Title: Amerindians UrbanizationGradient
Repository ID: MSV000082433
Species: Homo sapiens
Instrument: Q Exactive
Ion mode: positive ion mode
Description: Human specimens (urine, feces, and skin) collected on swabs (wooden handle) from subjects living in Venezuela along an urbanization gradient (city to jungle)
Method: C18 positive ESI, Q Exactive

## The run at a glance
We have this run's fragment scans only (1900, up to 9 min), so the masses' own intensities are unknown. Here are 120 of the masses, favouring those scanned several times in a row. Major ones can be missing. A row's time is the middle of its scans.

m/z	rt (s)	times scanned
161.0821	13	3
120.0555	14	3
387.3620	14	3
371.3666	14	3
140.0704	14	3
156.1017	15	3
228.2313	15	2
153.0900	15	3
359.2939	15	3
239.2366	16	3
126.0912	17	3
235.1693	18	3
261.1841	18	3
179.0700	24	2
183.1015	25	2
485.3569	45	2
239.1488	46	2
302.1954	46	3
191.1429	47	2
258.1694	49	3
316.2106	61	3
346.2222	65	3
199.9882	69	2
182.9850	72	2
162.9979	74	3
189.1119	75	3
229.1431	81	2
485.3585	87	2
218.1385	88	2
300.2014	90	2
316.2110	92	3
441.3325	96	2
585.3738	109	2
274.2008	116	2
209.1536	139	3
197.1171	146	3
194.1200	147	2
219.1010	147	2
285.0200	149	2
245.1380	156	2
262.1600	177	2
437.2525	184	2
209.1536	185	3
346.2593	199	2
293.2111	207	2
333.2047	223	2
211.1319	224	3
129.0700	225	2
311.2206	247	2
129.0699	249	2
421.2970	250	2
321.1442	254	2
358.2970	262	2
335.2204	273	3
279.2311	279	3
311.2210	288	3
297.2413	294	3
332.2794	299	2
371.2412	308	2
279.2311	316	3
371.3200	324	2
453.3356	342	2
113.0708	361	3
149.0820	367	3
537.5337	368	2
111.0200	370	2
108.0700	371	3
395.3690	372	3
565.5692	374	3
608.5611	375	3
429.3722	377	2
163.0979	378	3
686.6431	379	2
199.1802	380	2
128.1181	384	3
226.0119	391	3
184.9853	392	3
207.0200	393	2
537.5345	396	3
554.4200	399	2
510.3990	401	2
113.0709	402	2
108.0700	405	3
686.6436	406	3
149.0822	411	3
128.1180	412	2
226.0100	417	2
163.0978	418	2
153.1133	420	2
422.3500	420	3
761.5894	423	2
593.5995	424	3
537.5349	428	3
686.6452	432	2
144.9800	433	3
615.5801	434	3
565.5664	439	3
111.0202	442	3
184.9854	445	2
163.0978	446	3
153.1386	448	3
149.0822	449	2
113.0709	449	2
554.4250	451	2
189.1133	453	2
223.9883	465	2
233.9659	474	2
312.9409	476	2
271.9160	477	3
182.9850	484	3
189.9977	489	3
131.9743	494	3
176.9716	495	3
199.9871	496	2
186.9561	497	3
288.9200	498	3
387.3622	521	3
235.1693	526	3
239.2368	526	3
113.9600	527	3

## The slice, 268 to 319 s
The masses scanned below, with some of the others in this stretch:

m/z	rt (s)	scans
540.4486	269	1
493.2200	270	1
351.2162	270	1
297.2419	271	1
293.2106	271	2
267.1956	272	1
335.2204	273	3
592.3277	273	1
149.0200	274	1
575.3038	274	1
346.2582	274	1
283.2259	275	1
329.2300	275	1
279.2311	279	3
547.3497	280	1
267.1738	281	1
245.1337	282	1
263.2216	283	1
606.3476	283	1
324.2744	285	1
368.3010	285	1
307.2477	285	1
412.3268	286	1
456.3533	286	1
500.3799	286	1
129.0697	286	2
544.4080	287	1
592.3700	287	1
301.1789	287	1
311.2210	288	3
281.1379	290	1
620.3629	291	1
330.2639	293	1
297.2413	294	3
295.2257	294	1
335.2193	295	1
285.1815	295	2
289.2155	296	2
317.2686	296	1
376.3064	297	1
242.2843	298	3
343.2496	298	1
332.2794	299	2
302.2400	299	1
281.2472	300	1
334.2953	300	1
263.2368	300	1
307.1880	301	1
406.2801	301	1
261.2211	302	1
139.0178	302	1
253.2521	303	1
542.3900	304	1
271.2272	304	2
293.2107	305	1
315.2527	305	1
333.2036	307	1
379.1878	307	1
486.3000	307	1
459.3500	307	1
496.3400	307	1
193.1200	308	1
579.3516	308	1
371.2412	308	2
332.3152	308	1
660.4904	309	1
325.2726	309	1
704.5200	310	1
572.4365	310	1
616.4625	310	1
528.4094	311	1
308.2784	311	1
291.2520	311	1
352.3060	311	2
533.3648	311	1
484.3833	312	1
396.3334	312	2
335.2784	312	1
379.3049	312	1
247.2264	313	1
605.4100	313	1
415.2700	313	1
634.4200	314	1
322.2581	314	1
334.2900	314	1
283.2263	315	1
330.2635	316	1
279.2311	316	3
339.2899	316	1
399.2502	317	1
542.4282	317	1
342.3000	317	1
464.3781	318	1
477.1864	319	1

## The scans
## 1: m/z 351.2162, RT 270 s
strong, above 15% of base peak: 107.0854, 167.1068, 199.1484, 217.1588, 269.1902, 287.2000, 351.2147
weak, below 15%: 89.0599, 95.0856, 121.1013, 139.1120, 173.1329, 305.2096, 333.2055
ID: Ion formula C20H31O5+; adduct and structure open.
Peak formulas, by exact mass: 95.0856 = C7H11+; 107.0854 = C8H11+; 139.1120 = C9H15O+; 167.1068 = C10H15O2+; 173.1329 = C13H17+; 199.1484 = C15H19+; 217.1588 = C15H21O+; 269.1902 = C19H25O+; 287.2000 = C19H27O2+; 305.2096 = C19H29O3+; 333.2055 = C20H29O4+; 351.2147 = C20H31O5+ precursor

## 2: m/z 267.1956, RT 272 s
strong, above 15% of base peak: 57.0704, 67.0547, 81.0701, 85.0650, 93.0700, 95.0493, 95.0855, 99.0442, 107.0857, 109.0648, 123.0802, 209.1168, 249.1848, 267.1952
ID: C16H27O3+; most likely C16H26O3 as [M+H]+. No structure assigned.
Candidates for C16H26O3 [M+H]+, with the chance of each: 9-(5-propylfuran-2-yl)nonanoic acid, CCCc1ccc(CCCCCCCCC(=O)O)o1 24%; 5-Butyl-2-furanoctanoic acid, CCCCc1ccc(CCCCCCCC(=O)O)o1 13%; none of these 63%
Peak formulas, by exact mass: 57.0704 = C4H9+; 67.0547 = C5H7+; 81.0701 = C6H9+; 85.0650 = C5H9O+; 93.0700 = C7H9+; 95.0493 = C6H7O+; 95.0855 = C7H11+; 99.0442 = C5H7O2+; 107.0857 = C8H11+; 109.0648 = C7H9O+; 123.0802 = C8H11O+; 209.1168 = C12H17O3+; 249.1848 = C16H25O2+; 267.1952 = C16H27O3+ precursor

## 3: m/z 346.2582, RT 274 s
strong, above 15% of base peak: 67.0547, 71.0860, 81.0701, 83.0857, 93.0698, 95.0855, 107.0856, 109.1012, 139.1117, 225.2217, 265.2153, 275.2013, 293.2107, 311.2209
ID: C18H36NO5+; most likely C18H32O5 as [M+NH4]+. No structure assigned.
Peak formulas, by exact mass: 67.0547 = C5H7+; 71.0860 = C5H11+; 81.0701 = C6H9+; 83.0857 = C6H11+; 93.0698 = C7H9+; 95.0855 = C7H11+; 107.0856 = C8H11+; 109.1012 = C8H13+; 139.1117 = C9H15O+; 225.2217 = C15H29O+; 265.2153 = C17H29O2+; 275.2013 = C18H27O2+; 293.2107 = C18H29O3+; 311.2209 = C18H31O4+

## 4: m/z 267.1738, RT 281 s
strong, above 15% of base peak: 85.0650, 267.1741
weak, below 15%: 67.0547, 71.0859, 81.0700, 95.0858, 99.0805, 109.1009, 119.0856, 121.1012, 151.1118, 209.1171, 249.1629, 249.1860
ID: Tentative composition C19H23O+.
Peak formulas, by exact mass: 67.0547 = C5H7+; 71.0859 = C5H11+; 81.0700 = C6H9+; 85.0650 = C5H9O+; 95.0858 = C7H11+; 99.0805 = C6H11O+; 109.1009 = C8H13+; 119.0856 = C9H11+; 151.1118 = C10H15O+; 249.1629 = C19H21+; 267.1741 = C19H23O+ precursor

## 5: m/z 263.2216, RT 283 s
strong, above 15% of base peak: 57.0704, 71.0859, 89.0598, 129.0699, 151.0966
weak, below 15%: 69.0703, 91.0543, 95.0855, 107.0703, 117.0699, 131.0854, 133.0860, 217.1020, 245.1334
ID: [M+H]+ of C14H30O4, probably 2-[2-(2-octoxyethoxy)ethoxy]ethanol, CCCCCCCCOCCOCCOCCO. Likely class: Organooxygen compounds.
Candidates for C14H30O4 [M+H]+, with the chance of each: 2-[2-(2-octoxyethoxy)ethoxy]ethanol, CCCCCCCCOCCOCCOCCO 70%; 2-[2-[2-(2-ethylhexoxy)ethoxy]ethoxy]ethanol, CCCCC(CC)COCCOCCOCCO 4%; none of these 26%
Peak formulas, by exact mass: 57.0704 = C4H9+ (*CCCC); 71.0859 = C5H11+ (*CCCCC); 91.0543 = C7H7+; 107.0703 = C4H11O3+ (*OCCOCCO); 151.0966 = C6H15O4+ (*OCCOCCOCCO)

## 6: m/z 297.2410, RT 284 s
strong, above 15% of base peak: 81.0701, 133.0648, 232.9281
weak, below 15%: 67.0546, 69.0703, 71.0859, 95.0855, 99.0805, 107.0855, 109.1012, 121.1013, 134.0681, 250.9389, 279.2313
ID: Ion formula C18H33O3+; adduct and structure open.
Peak formulas, by exact mass: 67.0546 = C5H7+; 69.0703 = C5H9+; 71.0859 = C5H11+; 81.0701 = C6H9+; 95.0855 = C7H11+; 99.0805 = C6H11O+; 107.0855 = C8H11+; 109.1012 = C8H13+; 133.0648 = C9H9O+; 279.2313 = C18H31O2+

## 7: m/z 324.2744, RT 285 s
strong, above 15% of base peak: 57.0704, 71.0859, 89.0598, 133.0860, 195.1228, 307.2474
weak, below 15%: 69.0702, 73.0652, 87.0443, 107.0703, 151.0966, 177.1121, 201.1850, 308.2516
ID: Tentatively CCCCCCCCOCCOCCOCCOCCO (C16H34O5, [M+NH4]+). Likely class: Organooxygen compounds.
Candidates for C16H34O5 [M+NH4]+, with the chance of each: CCCCCCCCOCCOCCOCCOCCO 64%; none of these 36%
Peak formulas, by exact mass: 57.0704 = C4H9+; 69.0702 = C5H9+; 71.0859 = C5H11+; 73.0652 = C4H9O+; 87.0443 = C4H7O2+; 89.0598 = C4H9O2+; 107.0703 = C4H11O3+; 133.0860 = C6H13O3+; 151.0966 = C6H15O4+; 177.1121 = C8H17O4+; 195.1228 = C8H19O5+; 307.2474 = C16H35O5+

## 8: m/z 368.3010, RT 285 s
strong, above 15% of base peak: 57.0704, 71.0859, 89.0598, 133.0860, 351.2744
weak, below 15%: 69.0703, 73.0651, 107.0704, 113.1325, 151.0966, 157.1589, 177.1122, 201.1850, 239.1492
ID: C18H42NO6+; most likely C18H38O6 as [M+NH4]+. No structure assigned. Likely class: Organooxygen compounds.
Candidates for C18H38O6 [M+NH4]+, with the chance of each: 3,6,9,12,15-Pentaoxatricosan-1-ol, CCCCCCCCOCCOCCOCCOCCOCCO 29%; CCC(C)CCCCOCCOCCOCCOCCOCCO 11%; none of these 60%
Peak formulas, by exact mass: 57.0704 = C4H9+; 69.0703 = C5H9+; 71.0859 = C5H11+; 73.0651 = C4H9O+; 89.0598 = C4H9O2+; 113.1325 = C8H17+; 133.0860 = C6H13O3+; 177.1122 = C8H17O4+; 201.1850 = C12H25O2+; 239.1492 = C10H23O6+; 351.2744 = C18H39O6+

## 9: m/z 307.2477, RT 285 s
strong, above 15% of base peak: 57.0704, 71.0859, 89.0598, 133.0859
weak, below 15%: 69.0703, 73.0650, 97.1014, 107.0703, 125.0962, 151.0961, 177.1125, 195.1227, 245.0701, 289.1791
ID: Comes out with scan 7, and together they fit one molecule, C16H34O5, as [M+NH4]+ there and [M+H]+ here. The ion is then C16H35O5+.
Peak formulas, by exact mass: 57.0704 = C4H9+; 69.0703 = C5H9+; 71.0859 = C5H11+; 73.0650 = C4H9O+; 89.0598 = C4H9O2+; 97.1014 = C7H13+; 107.0703 = C4H11O3+; 133.0859 = C6H13O3+; 151.0961 = C6H15O4+; 177.1125 = C8H17O4+; 195.1227 = C8H19O5+

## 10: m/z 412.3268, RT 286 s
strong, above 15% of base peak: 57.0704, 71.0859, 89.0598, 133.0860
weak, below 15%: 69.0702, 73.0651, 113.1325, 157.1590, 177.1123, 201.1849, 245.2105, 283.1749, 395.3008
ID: C20H46NO7+; most likely C20H42O7 as [M+NH4]+. No structure assigned. Likely class: Organooxygen compounds.
Candidates for C20H42O7 [M+NH4]+, with the chance of each: CCCCCCCCOCCOCCOCCOCCOCCOCCO 47%; CCCCC(CC)COCCOCCOCCOCCOCCOCCO 4%; none of these 49%
Peak formulas, by exact mass: 57.0704 = C4H9+; 71.0859 = C5H11+; 73.0651 = C4H9O+; 89.0598 = C4H9O2+; 133.0860 = C6H13O3+; 157.1590 = C10H21O+; 177.1123 = C8H17O4+; 201.1849 = C12H25O2+; 283.1749 = C12H27O7+; 395.3008 = C20H43O7+

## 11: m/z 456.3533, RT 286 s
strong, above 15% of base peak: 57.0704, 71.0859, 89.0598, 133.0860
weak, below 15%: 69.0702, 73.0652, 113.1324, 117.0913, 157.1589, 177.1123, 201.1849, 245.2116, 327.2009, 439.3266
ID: C22H50NO8+; most likely C22H46O8 as [M+NH4]+. No structure assigned. Likely class: Organooxygen compounds.
Candidates for C22H46O8 [M+NH4]+, with the chance of each: CCCCCCCCOCCOCCOCCOCCOCCOCCOCCO 47%; CCCCC(CC)COCCOCCOCCOCCOCCOCCOCCO 9%; none of these 44%
Peak formulas, by exact mass: 57.0704 = C4H9+; 69.0702 = C5H9+; 71.0859 = C5H11+; 73.0652 = C4H9O+; 89.0598 = C4H9O2+; 113.1324 = C8H17+; 117.0913 = C6H13O2+; 133.0860 = C6H13O3+; 157.1589 = C10H21O+; 177.1123 = C8H17O4+; 201.1849 = C12H25O2+; 245.2116 = C14H29O3+; 327.2009 = C14H31O8+; 439.3266 = C22H47O8+

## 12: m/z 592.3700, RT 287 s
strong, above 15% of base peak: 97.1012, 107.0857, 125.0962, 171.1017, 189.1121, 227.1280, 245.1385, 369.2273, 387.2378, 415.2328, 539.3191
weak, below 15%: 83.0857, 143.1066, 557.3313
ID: C29H54NO11+; most likely C29H50O11 as [M+NH4]+. No structure assigned.
Peak formulas, by exact mass: 83.0857 = C6H11+; 97.1012 = C7H13+; 107.0857 = C8H11+; 125.0962 = C8H13O+; 143.1066 = C8H15O2+; 171.1017 = C9H15O3+; 189.1121 = C9H17O4+; 227.1280 = C12H19O4+; 245.1385 = C12H21O5+; 369.2273 = C20H33O6+; 387.2378 = C20H35O7+; 415.2328 = C21H35O8+; 539.3191 = C29H47O9+; 557.3313 = C29H49O10+

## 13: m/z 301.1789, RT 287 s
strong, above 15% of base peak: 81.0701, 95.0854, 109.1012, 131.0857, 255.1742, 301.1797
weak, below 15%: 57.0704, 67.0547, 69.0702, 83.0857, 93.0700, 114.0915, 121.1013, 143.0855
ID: Elutes with scan 5, and the two masses fit one molecule, C14H30O4, as [M+H]+ there and [M+K]+ here. From this scan alone: Ion formula C19H25O3+; adduct and structure open.
Peak formulas, by exact mass: 57.0704 = C4H9+; 67.0547 = C5H7+; 69.0702 = C5H9+; 81.0701 = C6H9+; 83.0857 = C6H11+; 93.0700 = C7H9+; 95.0854 = C7H11+; 109.1012 = C8H13+; 131.0857 = C10H11+; 143.0855 = C11H11+; 255.1742 = C18H23O+; 301.1797 = C19H25O3+ precursor

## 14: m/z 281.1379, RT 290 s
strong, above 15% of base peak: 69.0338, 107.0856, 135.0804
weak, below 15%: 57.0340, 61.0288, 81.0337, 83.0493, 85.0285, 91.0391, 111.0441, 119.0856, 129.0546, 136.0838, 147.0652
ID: Ion formula C15H21O5+; adduct and structure open.
Candidates for C15H22O6 [M+H-H2O]+, with the chance of each: Cc1ccc(C2OC(CO)C(O)C(C(O)CO)O2)cc1C 27%; Cc1ccc(C2OCC(O)C(C(O)C(O)CO)O2)cc1C 9%; Cc1ccc(C2OCC(O)C(C(O)C(O)CO)O2)c(C)c1 7%; none of these 57%
Peak formulas, by exact mass: 57.0340 = C3H5O+; 61.0288 = C2H5O2+; 69.0338 = C4H5O+; 81.0337 = C5H5O+; 83.0493 = C5H7O+; 85.0285 = C4H5O2+; 91.0391 = C3H7O3+; 107.0856 = C8H11+; 111.0441 = C6H7O2+; 119.0856 = C9H11+; 129.0546 = C6H9O3+; 135.0804 = C9H11O+; 147.0652 = C6H11O4+

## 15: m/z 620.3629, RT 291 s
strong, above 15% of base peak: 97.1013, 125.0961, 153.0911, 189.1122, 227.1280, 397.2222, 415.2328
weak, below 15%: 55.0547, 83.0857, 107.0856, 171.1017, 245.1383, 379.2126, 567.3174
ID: Tentative composition C30H54NO12+.
Peak formulas, by exact mass: 55.0547 = C4H7+; 83.0857 = C6H11+; 97.1013 = C7H13+; 107.0856 = C8H11+; 125.0961 = C8H13O+; 153.0911 = C9H13O2+; 171.1017 = C9H15O3+; 189.1122 = C9H17O4+; 227.1280 = C12H19O4+; 245.1383 = C12H21O5+; 397.2222 = C21H33O7+; 415.2328 = C21H35O8+; 567.3174 = C30H47O10+

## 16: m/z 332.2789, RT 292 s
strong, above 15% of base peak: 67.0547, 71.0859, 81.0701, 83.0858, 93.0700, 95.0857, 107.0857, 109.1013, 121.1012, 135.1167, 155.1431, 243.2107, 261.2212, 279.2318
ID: C18H38NO4+; most likely C18H34O4 as [M+NH4]+. No structure assigned.
Peak formulas, by exact mass: 67.0547 = C5H7+; 71.0859 = C5H11+; 81.0701 = C6H9+; 83.0858 = C6H11+; 93.0700 = C7H9+; 95.0857 = C7H11+; 107.0857 = C8H11+; 109.1013 = C8H13+; 135.1167 = C10H15+; 155.1431 = C10H19O+; 243.2107 = C18H27+; 261.2212 = C18H29O+; 279.2318 = C18H31O2+

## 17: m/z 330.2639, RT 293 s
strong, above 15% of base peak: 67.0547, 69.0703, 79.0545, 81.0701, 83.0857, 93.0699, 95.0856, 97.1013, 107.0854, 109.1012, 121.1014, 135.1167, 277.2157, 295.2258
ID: C18H36NO4+; most likely C18H32O4 as [M+NH4]+. No structure assigned.
Peak formulas, by exact mass: 67.0547 = C5H7+; 69.0703 = C5H9+; 79.0545 = C6H7+; 81.0701 = C6H9+; 83.0857 = C6H11+; 93.0699 = C7H9+; 95.0856 = C7H11+; 97.1013 = C7H13+; 107.0854 = C8H11+; 109.1012 = C8H13+; 135.1167 = C10H15+; 277.2157 = C18H29O2+; 295.2258 = C18H31O3+

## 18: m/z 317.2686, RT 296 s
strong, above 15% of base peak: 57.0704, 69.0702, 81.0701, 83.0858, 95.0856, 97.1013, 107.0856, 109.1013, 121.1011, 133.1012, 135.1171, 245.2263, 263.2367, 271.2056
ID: [M+H]+ of C18H36O4; probably 9,10-Dihydroxystearic acid, CCCCCCCCC(O)C(O)CCCCCCCC(=O)O or a near isomer. Likely class: Fatty Acyls.
Peak formulas, by exact mass: 57.0704 = C4H9+; 69.0702 = C5H9+; 81.0701 = C6H9+; 83.0858 = C6H11+; 95.0856 = C7H11+; 97.1013 = C7H13+; 107.0856 = C8H11+; 109.1013 = C8H13+; 133.1012 = C10H13+; 135.1171 = C10H15+; 245.2263 = C18H29+; 263.2367 = C18H31O+

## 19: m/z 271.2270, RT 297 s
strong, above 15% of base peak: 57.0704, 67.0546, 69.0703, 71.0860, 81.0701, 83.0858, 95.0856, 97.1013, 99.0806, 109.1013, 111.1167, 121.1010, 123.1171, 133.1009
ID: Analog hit: FA 18:2;O | [M+H]+ | delta -26.0157 | -C2H2. Formula C16H30O3, [M+H]+. Most simply C2H2 fewer, position undetermined. Treat the relationship as a lead only.
Peak formulas, by exact mass: 57.0704 = C4H9+; 67.0546 = C5H7+; 69.0703 = C5H9+; 71.0860 = C5H11+; 81.0701 = C6H9+; 83.0858 = C6H11+; 95.0856 = C7H11+; 97.1013 = C7H13+; 99.0806 = C6H11O+; 109.1013 = C8H13+; 111.1167 = C8H15+; 123.1171 = C9H15+; 133.1009 = C10H13+

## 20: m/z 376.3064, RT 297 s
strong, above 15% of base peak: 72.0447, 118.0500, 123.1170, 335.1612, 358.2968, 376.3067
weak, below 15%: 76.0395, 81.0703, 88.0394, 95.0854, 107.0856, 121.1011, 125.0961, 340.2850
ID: C20H42NO5+; most likely C20H41NO5 as [M+H]+. No structure assigned. Likely class: Carboxylic acids and derivatives.
Candidates for C20H41NO5 [M+H]+, with the chance of each: CCCCCCCCCCCCCCC(O)C(O)C(CO)NCC(=O)O (in silico) 19%; none of these 81%
Peak formulas, by exact mass: 72.0447 = C3H6NO+; 76.0395 = C2H6NO2+; 81.0703 = C6H9+; 88.0394 = C3H6NO2+; 95.0854 = C7H11+; 107.0856 = C8H11+; 118.0500 = C4H8NO3+; 123.1170 = C9H15+; 125.0961 = C8H13O+; 340.2850 = C20H38NO3+; 358.2968 = C20H40NO4+; 376.3067 = C20H42NO5+ precursor

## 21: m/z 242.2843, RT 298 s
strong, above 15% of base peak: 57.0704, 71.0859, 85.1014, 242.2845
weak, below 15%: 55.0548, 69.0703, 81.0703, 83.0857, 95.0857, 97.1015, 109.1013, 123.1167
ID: Ion formula C16H36N+; adduct and structure open. Likely class: Organonitrogen compounds.
Peak formulas, by exact mass: 57.0704 = C4H9+; 69.0703 = C5H9+; 71.0859 = C5H11+; 83.0857 = C6H11+; 85.1014 = C6H13+; 242.2845 = C16H36N+ precursor

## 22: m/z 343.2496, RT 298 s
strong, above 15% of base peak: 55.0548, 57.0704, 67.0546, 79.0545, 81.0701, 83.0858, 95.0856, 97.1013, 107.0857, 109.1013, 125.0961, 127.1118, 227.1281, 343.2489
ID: Ion formula C19H35O5+; adduct and structure open.
Peak formulas, by exact mass: 55.0548 = C4H7+; 57.0704 = C4H9+; 67.0546 = C5H7+; 79.0545 = C6H7+; 81.0701 = C6H9+; 83.0858 = C6H11+; 95.0856 = C7H11+; 97.1013 = C7H13+; 107.0857 = C8H11+; 109.1013 = C8H13+; 125.0961 = C8H13O+; 127.1118 = C8H15O+; 227.1281 = C12H19O4+; 343.2489 = C19H35O5+ precursor

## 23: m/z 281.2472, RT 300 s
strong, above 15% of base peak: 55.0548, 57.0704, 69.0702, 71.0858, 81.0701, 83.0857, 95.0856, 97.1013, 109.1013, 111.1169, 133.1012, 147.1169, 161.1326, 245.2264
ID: Comes out with scan 18, and together they fit one molecule, C18H36O4, as [M+H]+ there and [M+H-2H2O]+ here. That would make the ion C18H33O2+.
Peak formulas, by exact mass: 55.0548 = C4H7+; 57.0704 = C4H9+; 69.0702 = C5H9+; 71.0858 = C5H11+; 81.0701 = C6H9+; 83.0857 = C6H11+; 95.0856 = C7H11+; 97.1013 = C7H13+; 109.1013 = C8H13+; 111.1169 = C8H15+; 133.1012 = C10H13+; 147.1169 = C11H15+; 245.2264 = C18H29+

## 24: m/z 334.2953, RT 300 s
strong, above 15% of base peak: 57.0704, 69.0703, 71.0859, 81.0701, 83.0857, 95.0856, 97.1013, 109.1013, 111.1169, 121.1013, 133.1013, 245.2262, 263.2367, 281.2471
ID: Comes out with scan 18, and the two masses fit one molecule, C18H36O4, as [M+H]+ there and [M+NH4]+ here. Formula C18H36O4, ion [M+NH4]+. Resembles 9,10-Dihydroxystearic acid (C(CCCC(=O)O)CCCC(O)C(O)CCCCCCCC) but not peak for peak; possibly an isomer. In shorthand, FA 18:0;O2. Chain, branch and double-bond positions are not determined. Belongs to Fatty Acyls.
Peak formulas, by exact mass: 57.0704 = C4H9+; 69.0703 = C5H9+; 71.0859 = C5H11+; 81.0701 = C6H9+; 83.0857 = C6H11+; 95.0856 = C7H11+; 97.1013 = C7H13+; 109.1013 = C8H13+; 245.2262 = C18H29+; 263.2367 = C18H31O+; 281.2471 = C18H33O2+

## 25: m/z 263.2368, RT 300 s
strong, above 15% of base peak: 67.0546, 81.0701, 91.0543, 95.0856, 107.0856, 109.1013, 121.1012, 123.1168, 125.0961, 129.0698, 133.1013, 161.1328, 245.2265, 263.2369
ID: Ion formula C18H31O+; adduct and structure open.
Peak formulas, by exact mass: 67.0546 = C5H7+; 81.0701 = C6H9+; 91.0543 = C7H7+; 95.0856 = C7H11+; 107.0856 = C8H11+; 109.1013 = C8H13+; 123.1168 = C9H15+; 125.0961 = C8H13O+; 133.1013 = C10H13+; 161.1328 = C12H17+; 245.2265 = C18H29+; 263.2369 = C18H31O+ precursor

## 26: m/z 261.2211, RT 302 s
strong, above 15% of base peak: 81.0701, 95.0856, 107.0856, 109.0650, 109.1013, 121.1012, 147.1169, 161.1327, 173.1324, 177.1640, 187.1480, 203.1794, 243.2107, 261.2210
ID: Ion formula C18H29O+; adduct and structure open.
Peak formulas, by exact mass: 81.0701 = C6H9+; 95.0856 = C7H11+; 107.0856 = C8H11+; 109.0650 = C7H9O+; 109.1013 = C8H13+; 147.1169 = C11H15+; 161.1327 = C12H17+; 173.1324 = C13H17+; 177.1640 = C13H21+; 187.1480 = C14H19+; 203.1794 = C15H23+; 243.2107 = C18H27+; 261.2210 = C18H29O+ precursor

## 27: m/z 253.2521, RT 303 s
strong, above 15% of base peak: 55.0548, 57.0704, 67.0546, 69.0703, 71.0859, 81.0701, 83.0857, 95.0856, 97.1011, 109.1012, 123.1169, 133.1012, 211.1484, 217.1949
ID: Ion formula C17H33O+; adduct and structure open.
Peak formulas, by exact mass: 55.0548 = C4H7+; 57.0704 = C4H9+; 67.0546 = C5H7+; 69.0703 = C5H9+; 71.0859 = C5H11+; 81.0701 = C6H9+; 83.0857 = C6H11+; 95.0856 = C7H11+; 97.1011 = C7H13+; 109.1012 = C8H13+; 123.1169 = C9H15+

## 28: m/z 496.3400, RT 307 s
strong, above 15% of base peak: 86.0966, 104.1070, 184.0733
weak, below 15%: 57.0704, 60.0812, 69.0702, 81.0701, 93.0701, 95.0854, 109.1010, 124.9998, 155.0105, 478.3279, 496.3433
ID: Lipid: LPC 16:0 (C24H50NO7P, [M+H]+). Branching and the place of the chain on the backbone are not determined.
Peak formulas, by exact mass: 60.0812 = C3H10N+; 81.0701 = C6H9+; 86.0966 = C5H12N+; 95.0854 = C7H11+; 104.1070 = C5H14NO+; 109.1010 = C8H13+; 124.9998 = C2H6O4P+; 184.0733 = C5H15NO4P+; 478.3279 = C24H49NO6P+; 496.3433 = C24H51NO7P+ precursor

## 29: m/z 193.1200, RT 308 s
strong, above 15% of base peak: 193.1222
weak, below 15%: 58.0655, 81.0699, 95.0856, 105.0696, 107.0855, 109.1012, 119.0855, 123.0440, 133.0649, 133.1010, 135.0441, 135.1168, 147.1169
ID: Ion formula C12H17O2+; adduct and structure open.
Peak formulas, by exact mass: 81.0699 = C6H9+; 95.0856 = C7H11+; 105.0696 = C8H9+; 107.0855 = C8H11+; 109.1012 = C8H13+; 119.0855 = C9H11+; 123.0440 = C7H7O2+; 133.0649 = C9H9O+; 133.1010 = C10H13+; 135.0441 = C8H7O2+; 135.1168 = C10H15+; 147.1169 = C11H15+; 193.1222 = C12H17O2+ precursor

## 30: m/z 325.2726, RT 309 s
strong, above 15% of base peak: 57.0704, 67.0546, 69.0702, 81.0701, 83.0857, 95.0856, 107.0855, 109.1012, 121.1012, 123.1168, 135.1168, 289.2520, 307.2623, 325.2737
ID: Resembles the [M+H-H2O]+ spectrum of FA 16:1 (m/z 237.2213); the precursor differs by +C4H8O2. Ion formula C20H37O3+. Treat the relationship as a lead only.
Peak formulas, by exact mass: 57.0704 = C4H9+; 67.0546 = C5H7+; 69.0702 = C5H9+; 81.0701 = C6H9+; 83.0857 = C6H11+; 95.0856 = C7H11+; 107.0855 = C8H11+; 109.1012 = C8H13+; 123.1168 = C9H15+; 135.1168 = C10H15+; 307.2623 = C20H35O2+; 325.2737 = C20H37O3+ precursor

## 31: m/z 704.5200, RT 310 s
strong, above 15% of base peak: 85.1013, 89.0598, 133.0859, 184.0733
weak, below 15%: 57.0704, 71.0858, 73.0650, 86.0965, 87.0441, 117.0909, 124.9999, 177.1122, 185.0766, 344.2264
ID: Lipid: PC 30:1 (C38H74NO8P, [M+H]+).
Peak formulas, by exact mass: 57.0704 = C4H9+; 71.0858 = C5H11+; 73.0650 = C4H9O+; 85.1013 = C6H13+; 86.0965 = C5H12N+; 87.0441 = C4H7O2+; 117.0909 = C6H13O2+; 184.0733 = C5H15NO4P+

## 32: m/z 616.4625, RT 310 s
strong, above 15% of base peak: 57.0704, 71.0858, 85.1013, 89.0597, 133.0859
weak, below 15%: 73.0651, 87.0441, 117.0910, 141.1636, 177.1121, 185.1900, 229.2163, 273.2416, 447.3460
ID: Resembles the [M+NH4]+ spectrum of Polidocanol (CCCCCCCCCCCCOCCOCCOCCOCCOCCOCCOCCOCCOCCO, m/z 600.4681); the precursor differs by +O. So [M+NH4]+ of C30H62O11. Suggests an extra oxygen (hydroxylated or oxidized form).
Peak formulas, by exact mass: 57.0704 = C4H9+; 71.0858 = C5H11+; 73.0651 = C4H9O+; 85.1013 = C6H13+; 87.0441 = C4H7O2+; 89.0597 = C4H9O2+; 117.0910 = C6H13O2+; 133.0859 = C6H13O3+; 177.1121 = C8H17O4+; 185.1900 = C12H25O+; 229.2163 = C14H29O2+; 273.2416 = C16H33O3+

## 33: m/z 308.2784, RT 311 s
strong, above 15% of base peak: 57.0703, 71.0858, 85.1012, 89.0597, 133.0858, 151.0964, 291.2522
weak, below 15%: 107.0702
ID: C16H38NO4+; most likely C16H34O4 as [M+NH4]+. No structure assigned. Likely class: Organooxygen compounds.
Candidates for C16H34O4 [M+NH4]+, with the chance of each: 2-[2-(2-decoxyethoxy)ethoxy]ethanol, CCCCCCCCCCOCCOCCOCCO 49%; 2-[2-[2-(8-methylnonoxy)ethoxy]ethoxy]ethanol, CC(C)CCCCCCCOCCOCCOCCO 14%; 2-[2-[2-(3-methylnonoxy)ethoxy]ethoxy]ethanol, CCCCCCC(C)CCOCCOCCOCCO 6%; 2-[2-[2-(7-methylnonoxy)ethoxy]ethoxy]ethanol, CCC(C)CCCCCCOCCOCCOCCO 4%; none of these 27%
Peak formulas, by exact mass: 57.0703 = C4H9+; 71.0858 = C5H11+; 85.1012 = C6H13+; 107.0702 = C4H11O3+; 151.0964 = C6H15O4+; 291.2522 = C16H35O4+

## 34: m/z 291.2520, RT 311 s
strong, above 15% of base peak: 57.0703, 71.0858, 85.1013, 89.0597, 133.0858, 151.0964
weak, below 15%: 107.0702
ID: Comes out with scan 33, and together they fit one molecule, C16H34O4, as [M+NH4]+ there and [M+H]+ here. [M+H]+ of C16H34O4; a weak lead is 2-[2-(2-decoxyethoxy)ethoxy]ethanol, CCCCCCCCCCOCCOCCOCCO or something close to it. Likely class: Organooxygen compounds.
Peak formulas, by exact mass: 57.0703 = C4H9+; 71.0858 = C5H11+; 85.1013 = C6H13+; 107.0702 = C4H11O3+; 151.0964 = C6H15O4+

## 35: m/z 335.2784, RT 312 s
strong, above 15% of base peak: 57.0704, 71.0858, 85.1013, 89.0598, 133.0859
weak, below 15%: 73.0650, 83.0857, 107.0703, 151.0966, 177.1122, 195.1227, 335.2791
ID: [M+H]+ of C18H38O5; a weak lead is 2-[2-[2-(2-decoxyethoxy)ethoxy]ethoxy]ethanol, CCCCCCCCCCOCCOCCOCCOCCO or something close to it. Likely class: Organooxygen compounds.
Peak formulas, by exact mass: 57.0704 = C4H9+; 71.0858 = C5H11+; 85.1013 = C6H13+; 107.0703 = C4H11O3+; 151.0966 = C6H15O4+; 195.1227 = C8H19O5+; 335.2791 = C18H39O5+ precursor

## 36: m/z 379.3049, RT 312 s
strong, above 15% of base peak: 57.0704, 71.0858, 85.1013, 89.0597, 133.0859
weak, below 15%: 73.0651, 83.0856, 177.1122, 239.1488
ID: [M+H]+ of C20H42O6; a weak lead is 2-[2-[2-[2-(2-decoxyethoxy)ethoxy]ethoxy]ethoxy]ethanol, CCCCCCCCCCOCCOCCOCCOCCOCCO or something close to it. Likely class: Organooxygen compounds.
Peak formulas, by exact mass: 57.0704 = C4H9+; 71.0858 = C5H11+; 73.0651 = C4H9O+; 85.1013 = C6H13+; 89.0597 = C4H9O2+; 133.0859 = C6H13O3+; 177.1122 = C8H17O4+; 239.1488 = C10H23O6+

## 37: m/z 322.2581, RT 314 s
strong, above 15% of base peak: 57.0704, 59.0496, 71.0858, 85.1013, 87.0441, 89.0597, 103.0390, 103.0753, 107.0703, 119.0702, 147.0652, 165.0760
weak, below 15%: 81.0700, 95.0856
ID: C16H36NO5+; most likely C16H32O5 as [M+NH4]+. No structure assigned.
Peak formulas, by exact mass: 57.0704 = C4H9+; 59.0496 = C3H7O+; 71.0858 = C5H11+; 81.0700 = C6H9+; 85.1013 = C6H13+; 87.0441 = C4H7O2+; 89.0597 = C4H9O2+; 95.0856 = C7H11+; 103.0390 = C4H7O3+; 103.0753 = C5H11O2+; 107.0703 = C4H11O3+; 119.0702 = C5H11O3+; 147.0652 = C6H11O4+; 165.0760 = C6H13O5+

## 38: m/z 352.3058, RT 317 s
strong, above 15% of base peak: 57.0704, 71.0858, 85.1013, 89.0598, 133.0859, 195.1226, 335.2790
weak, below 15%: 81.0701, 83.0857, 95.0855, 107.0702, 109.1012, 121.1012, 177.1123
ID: Elutes with scan 35, and the two masses fit one molecule, C18H38O5, as [M+H]+ there and [M+NH4]+ here. The ion is then C18H42NO5+.
Candidates for C18H38O5 [M+NH4]+, with the chance of each: 2-[2-[2-(2-decoxyethoxy)ethoxy]ethoxy]ethanol, CCCCCCCCCCOCCOCCOCCOCCO 37%; 2-[2-[2-[2-(8-methylnonoxy)ethoxy]ethoxy]ethoxy]ethanol, CC(C)CCCCCCCOCCOCCOCCOCCO 5%; none of these 58%
Peak formulas, by exact mass: 57.0704 = C4H9+; 71.0858 = C5H11+; 81.0701 = C6H9+; 83.0857 = C6H11+; 85.1013 = C6H13+; 95.0855 = C7H11+; 107.0702 = C4H11O3+; 109.1012 = C8H13+; 195.1226 = C8H19O5+; 335.2790 = C18H39O5+

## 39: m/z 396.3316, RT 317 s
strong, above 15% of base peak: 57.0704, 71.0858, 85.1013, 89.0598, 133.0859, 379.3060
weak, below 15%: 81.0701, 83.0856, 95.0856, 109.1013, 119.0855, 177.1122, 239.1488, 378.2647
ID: Comes out with scan 36, and the two masses fit one molecule, C20H42O6, as [M+H]+ there and [M+NH4]+ here. That would make the ion C20H46NO6+.
Candidates for C20H42O6 [M+NH4]+, with the chance of each: 2-[2-[2-[2-(2-decoxyethoxy)ethoxy]ethoxy]ethoxy]ethanol, CCCCCCCCCCOCCOCCOCCOCCOCCO 52%; CCCCC(C)CCCCOCCOCCOCCOCCOCCO 6%; CCCCCCC(C)CCOCCOCCOCCOCCOCCO 5%; CC(C)CCCCCCCOCCOCCOCCOCCOCCO 4%; CCCCCC(C)CCCOCCOCCOCCOCCOCCO 4%; none of these 29%
Peak formulas, by exact mass: 57.0704 = C4H9+; 71.0858 = C5H11+; 81.0701 = C6H9+; 83.0856 = C6H11+; 85.1013 = C6H13+; 89.0598 = C4H9O2+; 95.0856 = C7H11+; 109.1013 = C8H13+; 119.0855 = C9H11+; 133.0859 = C6H13O3+; 177.1122 = C8H17O4+; 239.1488 = C10H23O6+; 379.3060 = C20H43O6+

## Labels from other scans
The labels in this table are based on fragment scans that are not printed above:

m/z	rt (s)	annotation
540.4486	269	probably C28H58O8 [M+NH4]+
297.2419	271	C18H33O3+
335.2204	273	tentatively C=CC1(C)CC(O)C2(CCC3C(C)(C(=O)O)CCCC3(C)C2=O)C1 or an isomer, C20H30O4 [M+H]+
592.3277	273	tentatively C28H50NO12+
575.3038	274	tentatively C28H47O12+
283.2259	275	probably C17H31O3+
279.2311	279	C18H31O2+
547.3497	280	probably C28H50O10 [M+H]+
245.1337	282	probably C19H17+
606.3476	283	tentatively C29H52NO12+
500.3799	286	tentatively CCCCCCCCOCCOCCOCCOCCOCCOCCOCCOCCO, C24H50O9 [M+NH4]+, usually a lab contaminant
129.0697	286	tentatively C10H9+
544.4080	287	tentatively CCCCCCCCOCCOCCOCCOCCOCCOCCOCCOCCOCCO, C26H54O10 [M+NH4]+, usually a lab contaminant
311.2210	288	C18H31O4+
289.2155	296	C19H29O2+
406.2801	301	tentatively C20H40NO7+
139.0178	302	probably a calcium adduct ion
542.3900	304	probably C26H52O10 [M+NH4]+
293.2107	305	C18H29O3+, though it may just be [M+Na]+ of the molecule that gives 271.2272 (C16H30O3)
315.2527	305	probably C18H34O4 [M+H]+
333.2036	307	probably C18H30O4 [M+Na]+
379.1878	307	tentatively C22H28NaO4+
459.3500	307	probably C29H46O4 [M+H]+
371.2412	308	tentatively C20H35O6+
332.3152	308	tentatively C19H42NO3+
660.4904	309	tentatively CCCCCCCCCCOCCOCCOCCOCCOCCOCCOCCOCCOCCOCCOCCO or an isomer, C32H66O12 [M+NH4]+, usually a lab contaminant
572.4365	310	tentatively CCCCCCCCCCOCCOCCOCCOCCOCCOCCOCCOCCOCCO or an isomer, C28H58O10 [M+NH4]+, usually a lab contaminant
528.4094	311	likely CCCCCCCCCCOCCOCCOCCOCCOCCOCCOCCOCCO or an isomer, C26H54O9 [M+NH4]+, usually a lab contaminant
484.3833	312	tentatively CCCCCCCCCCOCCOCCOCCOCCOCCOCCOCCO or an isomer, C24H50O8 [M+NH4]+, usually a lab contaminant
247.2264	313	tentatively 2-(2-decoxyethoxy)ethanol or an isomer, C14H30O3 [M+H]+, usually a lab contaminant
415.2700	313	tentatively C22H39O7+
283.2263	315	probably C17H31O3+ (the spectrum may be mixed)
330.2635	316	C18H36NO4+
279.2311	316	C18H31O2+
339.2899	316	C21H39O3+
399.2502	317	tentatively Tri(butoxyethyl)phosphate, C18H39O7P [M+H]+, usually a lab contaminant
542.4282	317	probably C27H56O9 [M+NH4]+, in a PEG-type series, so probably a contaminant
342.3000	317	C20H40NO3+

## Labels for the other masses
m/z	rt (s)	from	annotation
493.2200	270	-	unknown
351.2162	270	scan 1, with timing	C20H31O5+, though it may just be [M+Na]+ of the molecule that gives 346.2582 (C18H32O5)
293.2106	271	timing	probably [M+H-2H2O]+ of the molecule that gives 346.2582 (C18H32O5)
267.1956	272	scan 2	probably C16H26O3 [M+H]+
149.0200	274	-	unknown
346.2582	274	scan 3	probably C18H32O5 [M+NH4]+
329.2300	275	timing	probably [M+H]+ of the molecule that gives 346.2582 (C18H32O5)
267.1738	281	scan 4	tentatively C19H23O+
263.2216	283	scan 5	likely 2-[2-(2-octoxyethoxy)ethoxy]ethanol, C14H30O4 [M+H]+, usually a lab contaminant
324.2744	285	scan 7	tentatively CCCCCCCCOCCOCCOCCOCCO, C16H34O5 [M+NH4]+, usually a lab contaminant
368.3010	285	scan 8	probably C18H38O6 [M+NH4]+, in a PEG-type series, so probably a contaminant
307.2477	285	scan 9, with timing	probably [M+H]+ of the molecule that gives 324.2744 (tentatively CCCCCCCCOCCOCCOCCOCCO), usually a lab contaminant
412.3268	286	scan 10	probably C20H42O7 [M+NH4]+, in a PEG-type series, so probably a contaminant
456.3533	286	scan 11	probably C22H46O8 [M+NH4]+, in a PEG-type series, so probably a contaminant
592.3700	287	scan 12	probably C29H50O11 [M+NH4]+
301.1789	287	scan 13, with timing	C19H25O3+, though it may just be [M+K]+ of the molecule that gives 263.2216 (likely 2-[2-(2-octoxyethoxy)ethoxy]ethanol), usually a lab contaminant
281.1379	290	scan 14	C15H21O5+
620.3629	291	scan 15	tentatively C30H54NO12+
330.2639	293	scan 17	probably C18H32O4 [M+NH4]+
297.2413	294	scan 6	C18H33O3+
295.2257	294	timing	probably [M+H-H2O]+ of the molecule that gives 330.2639 (C18H32O4)
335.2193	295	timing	probably [M+Na]+ of the molecule that gives 330.2639 (C18H32O4)
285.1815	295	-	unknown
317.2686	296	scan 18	likely 9,10-Dihydroxystearic acid or an isomer, C18H36O4 [M+H]+
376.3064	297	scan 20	probably C20H41NO5 [M+H]+
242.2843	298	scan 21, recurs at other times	C16H36N+ (perhaps background, or a peak's tail)
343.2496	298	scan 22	C19H35O5+
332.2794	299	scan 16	probably C18H34O4 [M+NH4]+
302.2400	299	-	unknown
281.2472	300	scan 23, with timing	probably [M+H-2H2O]+ of the molecule that gives 317.2686 (likely 9,10-Dihydroxystearic acid or an isomer)
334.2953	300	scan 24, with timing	probably [M+NH4]+ of the molecule that gives 317.2686 (likely 9,10-Dihydroxystearic acid or an isomer)
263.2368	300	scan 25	C18H31O+
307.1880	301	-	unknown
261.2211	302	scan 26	C18H29O+
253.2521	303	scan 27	C17H33O+
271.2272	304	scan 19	probably C16H30O3 [M+H]+
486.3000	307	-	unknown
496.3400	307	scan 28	LPC 16:0, C24H50NO7P [M+H]+
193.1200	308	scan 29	C12H17O2+
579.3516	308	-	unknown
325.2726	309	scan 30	C20H37O3+
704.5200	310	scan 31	PC 30:1, C38H74NO8P [M+H]+, though it lies in a PEG-type series
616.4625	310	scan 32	probably C30H62O11 [M+NH4]+, in a PEG-type series, so probably a contaminant
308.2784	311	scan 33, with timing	probably [M+NH4]+ of the molecule that gives 291.2520 (tentatively 2-[2-(2-decoxyethoxy)ethoxy]ethanol or an isomer), usually a lab contaminant
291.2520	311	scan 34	tentatively 2-[2-(2-decoxyethoxy)ethoxy]ethanol or an isomer, C16H34O4 [M+H]+, usually a lab contaminant
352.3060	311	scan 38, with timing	probably [M+NH4]+ of the molecule that gives 335.2784 (C18H38O5), usually a lab contaminant
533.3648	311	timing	probably [M+Na]+ of the molecule that gives 528.4094 (likely CCCCCCCCCCOCCOCCOCCOCCOCCOCCOCCOCCO or an isomer), usually a lab contaminant
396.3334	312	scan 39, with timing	probably [M+NH4]+ of the molecule that gives 379.3049 (C20H42O6), usually a lab contaminant
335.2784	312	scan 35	tentatively 2-[2-[2-(2-decoxyethoxy)ethoxy]ethoxy]ethanol or an isomer, C18H38O5 [M+H]+, usually a lab contaminant
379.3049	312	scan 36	tentatively 2-[2-[2-[2-(2-decoxyethoxy)ethoxy]ethoxy]ethoxy]ethanol or an isomer, C20H42O6 [M+H]+, usually a lab contaminant
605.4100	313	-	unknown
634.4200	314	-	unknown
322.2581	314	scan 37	probably C16H32O5 [M+NH4]+
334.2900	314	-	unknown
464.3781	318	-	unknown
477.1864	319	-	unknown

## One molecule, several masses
- At 274 s, 3 masses probably come from one molecule, C18H32O5: 346.2582 [M+NH4]+, 329.2300 [M+H]+ and 293.2106 [M+H-2H2O]+.
- At 285 s, 2 masses probably come from one molecule, tentatively CCCCCCCCOCCOCCOCCOCCO (C16H34O5), usually a lab contaminant: 324.2744 [M+NH4]+ and 307.2477 [M+H]+.
- At 293 s, 3 masses probably come from one molecule, C18H32O4: 330.2639 [M+NH4]+, 335.2193 [M+Na]+ and 295.2257 [M+H-H2O]+.
- At 296 s, 3 masses probably come from one molecule, likely 9,10-Dihydroxystearic acid or an isomer (C18H36O4): 317.2686 [M+H]+, 334.2953 [M+NH4]+ and 281.2472 [M+H-2H2O]+.
- At 311 s, 2 masses probably come from one molecule, likely CCCCCCCCCCOCCOCCOCCOCCOCCOCCOCCOCCO or an isomer (C26H54O9), usually a lab contaminant: 528.4094 [M+NH4]+ and 533.3648 [M+Na]+.
- At 311 s, 2 masses probably come from one molecule, tentatively 2-[2-(2-decoxyethoxy)ethoxy]ethanol or an isomer (C16H34O4), usually a lab contaminant: 291.2520 [M+H]+ and 308.2784 [M+NH4]+.
- At 312 s, 2 masses probably come from one molecule, tentatively 2-[2-[2-(2-decoxyethoxy)ethoxy]ethoxy]ethanol or an isomer (C18H38O5), usually a lab contaminant: 335.2784 [M+H]+ and 352.3060 [M+NH4]+.
- At 312 s, 2 masses probably come from one molecule, tentatively 2-[2-[2-[2-(2-decoxyethoxy)ethoxy]ethoxy]ethoxy]ethanol or an isomer (C20H42O6), usually a lab contaminant: 379.3049 [M+H]+ and 396.3334 [M+NH4]+.